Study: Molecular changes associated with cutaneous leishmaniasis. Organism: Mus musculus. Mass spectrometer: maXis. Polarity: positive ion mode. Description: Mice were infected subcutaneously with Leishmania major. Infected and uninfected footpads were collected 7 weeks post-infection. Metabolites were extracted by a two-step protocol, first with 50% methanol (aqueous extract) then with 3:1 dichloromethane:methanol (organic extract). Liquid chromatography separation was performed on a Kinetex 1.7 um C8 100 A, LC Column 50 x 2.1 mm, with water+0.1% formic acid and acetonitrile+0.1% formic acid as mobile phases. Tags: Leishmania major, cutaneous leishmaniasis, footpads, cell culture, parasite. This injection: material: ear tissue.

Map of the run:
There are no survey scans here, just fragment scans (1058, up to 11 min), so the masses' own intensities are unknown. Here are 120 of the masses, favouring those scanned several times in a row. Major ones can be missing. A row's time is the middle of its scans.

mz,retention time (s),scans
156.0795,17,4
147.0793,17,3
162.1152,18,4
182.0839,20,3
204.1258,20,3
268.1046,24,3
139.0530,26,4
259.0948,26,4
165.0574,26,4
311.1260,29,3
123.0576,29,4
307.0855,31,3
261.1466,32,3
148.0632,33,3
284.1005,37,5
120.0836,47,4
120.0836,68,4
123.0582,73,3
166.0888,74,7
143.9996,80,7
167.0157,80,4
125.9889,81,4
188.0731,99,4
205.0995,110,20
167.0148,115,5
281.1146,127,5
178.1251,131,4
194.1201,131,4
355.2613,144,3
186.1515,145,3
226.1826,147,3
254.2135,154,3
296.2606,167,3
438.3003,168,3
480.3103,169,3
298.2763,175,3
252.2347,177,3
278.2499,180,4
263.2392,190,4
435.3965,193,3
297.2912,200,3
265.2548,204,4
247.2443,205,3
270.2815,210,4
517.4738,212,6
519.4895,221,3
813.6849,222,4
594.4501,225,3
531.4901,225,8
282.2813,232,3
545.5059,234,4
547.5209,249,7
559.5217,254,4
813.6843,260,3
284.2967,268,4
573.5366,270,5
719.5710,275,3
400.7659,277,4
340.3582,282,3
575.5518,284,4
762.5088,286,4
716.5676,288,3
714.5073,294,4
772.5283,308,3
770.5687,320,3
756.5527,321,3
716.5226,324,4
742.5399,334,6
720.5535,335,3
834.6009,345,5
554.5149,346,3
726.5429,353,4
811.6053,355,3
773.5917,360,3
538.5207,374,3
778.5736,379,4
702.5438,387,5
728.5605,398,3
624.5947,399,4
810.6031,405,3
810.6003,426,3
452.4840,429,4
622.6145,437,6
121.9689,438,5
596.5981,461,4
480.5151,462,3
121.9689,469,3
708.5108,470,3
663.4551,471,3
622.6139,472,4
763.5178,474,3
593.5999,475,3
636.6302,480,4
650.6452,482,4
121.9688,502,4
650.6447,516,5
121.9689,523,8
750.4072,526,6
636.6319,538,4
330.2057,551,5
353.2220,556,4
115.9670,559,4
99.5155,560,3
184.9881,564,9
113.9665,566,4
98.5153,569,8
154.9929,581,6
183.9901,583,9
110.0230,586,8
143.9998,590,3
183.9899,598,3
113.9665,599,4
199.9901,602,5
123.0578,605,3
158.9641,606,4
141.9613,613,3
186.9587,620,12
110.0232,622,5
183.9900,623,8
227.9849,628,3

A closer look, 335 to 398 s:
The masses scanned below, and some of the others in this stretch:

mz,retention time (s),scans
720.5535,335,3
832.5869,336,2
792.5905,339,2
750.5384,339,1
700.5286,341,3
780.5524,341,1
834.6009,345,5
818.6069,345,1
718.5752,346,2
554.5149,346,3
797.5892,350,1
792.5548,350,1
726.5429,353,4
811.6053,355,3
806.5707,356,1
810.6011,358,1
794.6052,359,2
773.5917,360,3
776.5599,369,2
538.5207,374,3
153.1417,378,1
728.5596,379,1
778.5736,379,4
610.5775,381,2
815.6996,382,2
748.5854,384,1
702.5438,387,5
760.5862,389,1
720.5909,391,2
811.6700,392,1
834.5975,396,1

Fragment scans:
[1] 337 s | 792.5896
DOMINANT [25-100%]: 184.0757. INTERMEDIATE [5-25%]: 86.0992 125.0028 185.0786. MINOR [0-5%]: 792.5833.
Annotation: Level 3: PC O-38:6 | C46H82NO7P | [M+H]+.
Peak formulas, by exact mass:
m/z 184.0757 C12H10NO+

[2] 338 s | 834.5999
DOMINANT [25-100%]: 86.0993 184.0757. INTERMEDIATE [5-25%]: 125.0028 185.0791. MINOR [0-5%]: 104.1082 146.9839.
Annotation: Lipid PC 40:6 (C48H84NO8P, [M+H]+); chains and positions are not fixed. Confidence 0.97.
Peak formulas, by exact mass:
m/z 184.0757 C12H10NO+

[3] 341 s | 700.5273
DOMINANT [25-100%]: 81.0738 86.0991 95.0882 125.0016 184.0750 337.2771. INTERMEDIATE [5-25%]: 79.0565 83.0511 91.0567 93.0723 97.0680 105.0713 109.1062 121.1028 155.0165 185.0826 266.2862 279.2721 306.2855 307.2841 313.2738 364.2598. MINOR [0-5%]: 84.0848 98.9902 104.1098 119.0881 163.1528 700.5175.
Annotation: Best ion formula, uncertain: C39H75NO7P+. Confidence 0.53.
Peak formulas, by exact mass:
m/z 364.2598 C18H39NO4P+
m/z 313.2738 C19H37O3+
m/z 266.2862 C18H36N+
m/z 185.0826 C9H13O4+
m/z 121.1028 C9H13+
m/z 105.0713 C8H9+

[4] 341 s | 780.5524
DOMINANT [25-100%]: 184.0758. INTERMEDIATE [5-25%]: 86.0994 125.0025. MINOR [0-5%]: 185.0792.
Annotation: Level 3: PC 36:5 | C44H78NO8P | [M+H]+.
Peak formulas, by exact mass:
m/z 184.0758 C12H10NO+

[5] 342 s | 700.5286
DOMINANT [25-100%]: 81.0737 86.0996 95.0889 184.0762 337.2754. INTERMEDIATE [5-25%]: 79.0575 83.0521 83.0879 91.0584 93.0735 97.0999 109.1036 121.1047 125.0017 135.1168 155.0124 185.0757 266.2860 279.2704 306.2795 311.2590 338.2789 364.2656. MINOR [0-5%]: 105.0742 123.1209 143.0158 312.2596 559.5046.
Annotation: Best ion formula, uncertain: C39H75NO7P+. Confidence 0.58. Class: Glycerophospholipids.
Peak formulas, by exact mass:
m/z 364.2656 C25H34NO+
m/z 337.2754 C21H37O3+
m/z 311.2590 C19H35O3+
m/z 306.2795 C20H36NO+
m/z 279.2704 C19H35O+
m/z 266.2860 C18H36N+
m/z 184.0762 C12H10NO+
m/z 135.1168 C10H15+
m/z 97.0999 C7H13+

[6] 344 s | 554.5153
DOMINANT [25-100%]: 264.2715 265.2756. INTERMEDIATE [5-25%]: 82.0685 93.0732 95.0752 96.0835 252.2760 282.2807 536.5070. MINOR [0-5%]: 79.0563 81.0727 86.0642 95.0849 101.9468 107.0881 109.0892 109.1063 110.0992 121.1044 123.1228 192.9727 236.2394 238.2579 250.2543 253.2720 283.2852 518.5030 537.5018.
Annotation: A weak lead: Cer 34:1;O3, C34H67NO4, [M+H]+. Confidence 0.69.
Peak formulas, by exact mass:
m/z 536.5070 C34H66NO3+
m/z 282.2807 C18H36NO+
m/z 264.2715 C18H34N+
m/z 236.2394 C16H30N+
m/z 95.0849 C7H11+

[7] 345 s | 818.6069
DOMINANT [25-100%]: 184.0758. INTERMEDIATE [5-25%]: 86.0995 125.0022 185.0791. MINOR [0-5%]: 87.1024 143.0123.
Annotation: ether phosphatidylcholine; PC O-40:7; C48H84NO7P; [M+H]+.
Peak formulas, by exact mass:
m/z 184.0758 C12H10NO+

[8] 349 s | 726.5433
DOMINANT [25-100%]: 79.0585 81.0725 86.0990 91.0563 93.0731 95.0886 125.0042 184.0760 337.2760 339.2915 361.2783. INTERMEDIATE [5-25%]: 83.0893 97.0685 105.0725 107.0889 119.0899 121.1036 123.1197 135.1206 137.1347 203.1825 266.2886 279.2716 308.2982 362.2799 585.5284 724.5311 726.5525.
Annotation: Ion formula C41H77NO7P+; adduct and structure open. A better scan would help confirm this. Some main peaks are unassigned, so the spectrum may be mixed.

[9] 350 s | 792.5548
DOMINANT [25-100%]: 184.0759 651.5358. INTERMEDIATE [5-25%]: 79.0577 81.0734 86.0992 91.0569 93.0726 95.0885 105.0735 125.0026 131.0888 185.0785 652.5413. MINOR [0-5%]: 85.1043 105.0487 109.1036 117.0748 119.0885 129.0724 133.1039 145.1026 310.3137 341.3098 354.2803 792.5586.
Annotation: Best ion formula, uncertain: C45H79NO8P+. Another ion of the same compound would help confirm this. Confidence 0.68.
Peak formulas, by exact mass:
m/z 792.5586 C45H79NO8P+ precursor
m/z 651.5358 C43H71O4+
m/z 184.0759 C12H10NO+

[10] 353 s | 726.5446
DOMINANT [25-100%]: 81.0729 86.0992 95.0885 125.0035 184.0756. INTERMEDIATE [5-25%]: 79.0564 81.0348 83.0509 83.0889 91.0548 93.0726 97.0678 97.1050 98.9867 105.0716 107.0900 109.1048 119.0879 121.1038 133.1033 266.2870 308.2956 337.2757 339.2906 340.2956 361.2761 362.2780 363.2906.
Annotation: A weak lead: PE O-36:4, C41H76NO7P, [M+H]+. A better scan would help confirm this. Confidence 0.69.
Peak formulas, by exact mass:
m/z 363.2906 C23H39O3+
m/z 361.2761 C23H37O3+
m/z 339.2906 C21H39O3+
m/z 337.2757 C21H37O3+
m/z 308.2956 C20H38NO+
m/z 266.2870 C18H36N+
m/z 184.0756 C12H10NO+
m/z 105.0716 C8H9+
m/z 91.0548 C7H7+
m/z 81.0348 C5H5O+

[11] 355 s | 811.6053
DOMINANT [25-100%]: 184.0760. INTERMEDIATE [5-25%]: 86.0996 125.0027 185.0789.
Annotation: Likely the lipid PC 38:4 (C46H84NO8P, [M+H]+). The selected precursor is its M+1 isotope peak. Confidence 0.85.

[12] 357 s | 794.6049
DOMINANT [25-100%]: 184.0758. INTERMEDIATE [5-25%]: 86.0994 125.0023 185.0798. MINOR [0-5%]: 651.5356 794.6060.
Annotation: ether phosphatidylcholine; PC O-38:5; C46H84NO7P; [M+H]+.
Peak formulas, by exact mass:
m/z 794.6060 C46H85NO7P+ precursor
m/z 184.0758 C12H10NO+

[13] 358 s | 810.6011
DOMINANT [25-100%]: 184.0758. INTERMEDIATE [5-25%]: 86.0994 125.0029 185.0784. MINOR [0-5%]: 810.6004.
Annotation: PC 38:4, C46H84NO8P, [M+H]+; phosphatidylcholine by its class-specific fragments.
Peak formulas, by exact mass:
m/z 810.6004 C46H85NO8P+ precursor
m/z 184.0758 C12H10NO+

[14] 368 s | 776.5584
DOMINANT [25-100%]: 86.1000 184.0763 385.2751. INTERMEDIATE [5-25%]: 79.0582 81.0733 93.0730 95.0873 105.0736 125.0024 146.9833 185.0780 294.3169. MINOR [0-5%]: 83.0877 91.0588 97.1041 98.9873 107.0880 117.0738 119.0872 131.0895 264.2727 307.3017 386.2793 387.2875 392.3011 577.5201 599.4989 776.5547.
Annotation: Best ion formula, uncertain: C45H79NO7P+.
Peak formulas, by exact mass:
m/z 776.5547 C45H79NO7P+ precursor
m/z 577.5201 C37H69O4+
m/z 387.2875 C25H39O3+
m/z 294.3169 C20H40N+
m/z 184.0763 C12H10NO+
m/z 146.9833 C4H4O4P+
m/z 119.0872 C9H11+

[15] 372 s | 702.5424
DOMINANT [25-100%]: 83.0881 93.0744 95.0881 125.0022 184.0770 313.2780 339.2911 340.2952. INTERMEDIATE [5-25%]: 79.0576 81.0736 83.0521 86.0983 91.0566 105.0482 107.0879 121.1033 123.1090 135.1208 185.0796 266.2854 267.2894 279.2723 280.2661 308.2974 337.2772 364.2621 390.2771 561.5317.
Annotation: Ion formula C39H77NO7P+; adduct and structure open. Confidence 1.00. Class: Glycerophospholipids.
Peak formulas, by exact mass:
m/z 390.2771 C20H41NO4P+
m/z 339.2911 C21H39O3+
m/z 308.2974 C20H38NO+
m/z 280.2661 C18H34NO+
m/z 266.2854 C18H36N+
m/z 184.0770 C12H10NO+

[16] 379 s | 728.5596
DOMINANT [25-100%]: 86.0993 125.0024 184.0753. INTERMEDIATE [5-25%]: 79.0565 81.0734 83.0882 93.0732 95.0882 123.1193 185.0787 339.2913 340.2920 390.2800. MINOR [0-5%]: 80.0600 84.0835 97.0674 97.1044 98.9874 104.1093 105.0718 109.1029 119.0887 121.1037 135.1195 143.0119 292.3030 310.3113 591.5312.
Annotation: The ion is best explained as C41H79NO7P+.
Peak formulas, by exact mass:
m/z 339.2913 C21H39O3+
m/z 292.3030 C20H38N+
m/z 109.1029 C8H13+

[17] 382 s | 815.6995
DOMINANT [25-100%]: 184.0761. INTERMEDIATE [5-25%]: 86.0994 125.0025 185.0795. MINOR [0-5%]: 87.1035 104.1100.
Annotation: Lipid SM 42:1;O2 (C47H95N2O6P, [M+H]+); chains and positions are not fixed. Confidence 0.94.
Peak formulas, by exact mass:
m/z 184.0761 C12H10NO+

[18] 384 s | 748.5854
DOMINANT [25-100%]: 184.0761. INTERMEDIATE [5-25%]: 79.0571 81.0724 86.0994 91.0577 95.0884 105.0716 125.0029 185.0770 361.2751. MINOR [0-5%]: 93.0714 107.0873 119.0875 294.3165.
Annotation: Lipid PC 33:0 (C41H82NO8P, [M+H]+); chains and positions are not fixed. Confidence 0.96.
Peak formulas, by exact mass:
m/z 361.2751 C23H37O3+
m/z 184.0761 C12H10NO+
m/z 93.0714 C7H9+

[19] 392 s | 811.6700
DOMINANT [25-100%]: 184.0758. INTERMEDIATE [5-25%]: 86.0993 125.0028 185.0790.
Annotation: [M+H]+ of SM 42:3;O2, C47H91N2O6P (rule-based lipid annotation).
Peak formulas, by exact mass:
m/z 184.0758 C12H10NO+

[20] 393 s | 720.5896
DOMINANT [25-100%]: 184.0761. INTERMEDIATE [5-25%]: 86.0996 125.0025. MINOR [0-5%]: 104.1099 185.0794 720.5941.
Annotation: Ion formula C40H83NO7P+; adduct and structure open. Confidence 1.00. Class: Glycerophospholipids.
Peak formulas, by exact mass:
m/z 720.5941 C40H83NO7P+ precursor
m/z 184.0761 C12H10NO+

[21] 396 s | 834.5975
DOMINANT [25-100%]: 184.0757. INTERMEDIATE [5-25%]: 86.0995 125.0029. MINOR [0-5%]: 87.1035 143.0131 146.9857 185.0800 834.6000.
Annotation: Lipid PC 40:6 (C48H84NO8P, [M+H]+); chains and positions are not fixed. Confidence 0.98.
Peak formulas, by exact mass:
m/z 834.6000 C48H85NO8P+ precursor
m/z 184.0757 C12H10NO+

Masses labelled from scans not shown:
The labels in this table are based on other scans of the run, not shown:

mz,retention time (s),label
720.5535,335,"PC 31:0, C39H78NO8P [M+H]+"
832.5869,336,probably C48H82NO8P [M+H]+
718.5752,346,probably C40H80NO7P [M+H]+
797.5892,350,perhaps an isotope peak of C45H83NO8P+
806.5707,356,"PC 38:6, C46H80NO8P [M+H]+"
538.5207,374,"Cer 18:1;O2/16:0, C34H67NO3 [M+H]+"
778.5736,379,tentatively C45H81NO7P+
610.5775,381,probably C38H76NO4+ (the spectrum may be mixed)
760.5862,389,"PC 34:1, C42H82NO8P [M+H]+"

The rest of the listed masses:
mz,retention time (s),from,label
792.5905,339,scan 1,"PC O-38:6, C46H82NO7P [M+H]+"
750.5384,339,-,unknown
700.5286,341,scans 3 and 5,tentatively C39H75NO7P+
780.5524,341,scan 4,"PC 36:5, C44H78NO8P [M+H]+"
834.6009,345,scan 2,"PC 40:6, C48H84NO8P [M+H]+"
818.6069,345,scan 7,"PC O-40:7, C48H84NO7P [M+H]+"
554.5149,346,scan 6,"tentatively Cer 34:1;O3, C34H67NO4 [M+H]+"
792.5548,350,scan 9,tentatively C45H79NO8P+
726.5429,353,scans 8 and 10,"tentatively PE O-36:4, C41H76NO7P [M+H]+"
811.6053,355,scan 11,perhaps an isotope peak of C46H85NO8P+
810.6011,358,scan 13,"PC 38:4, C46H84NO8P [M+H]+"
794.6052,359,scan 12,"PC O-38:5, C46H84NO7P [M+H]+"
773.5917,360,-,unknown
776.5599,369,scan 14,tentatively C45H79NO7P+
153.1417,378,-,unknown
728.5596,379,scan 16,C41H79NO7P+
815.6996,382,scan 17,"SM 42:1;O2, C47H95N2O6P [M+H]+"
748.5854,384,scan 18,"PC 33:0, C41H82NO8P [M+H]+"
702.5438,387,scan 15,C39H77NO7P+
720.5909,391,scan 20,C40H83NO7P+
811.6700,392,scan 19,"SM 42:3;O2, C47H91N2O6P [M+H]+"
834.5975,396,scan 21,"PC 40:6, C48H84NO8P [M+H]+"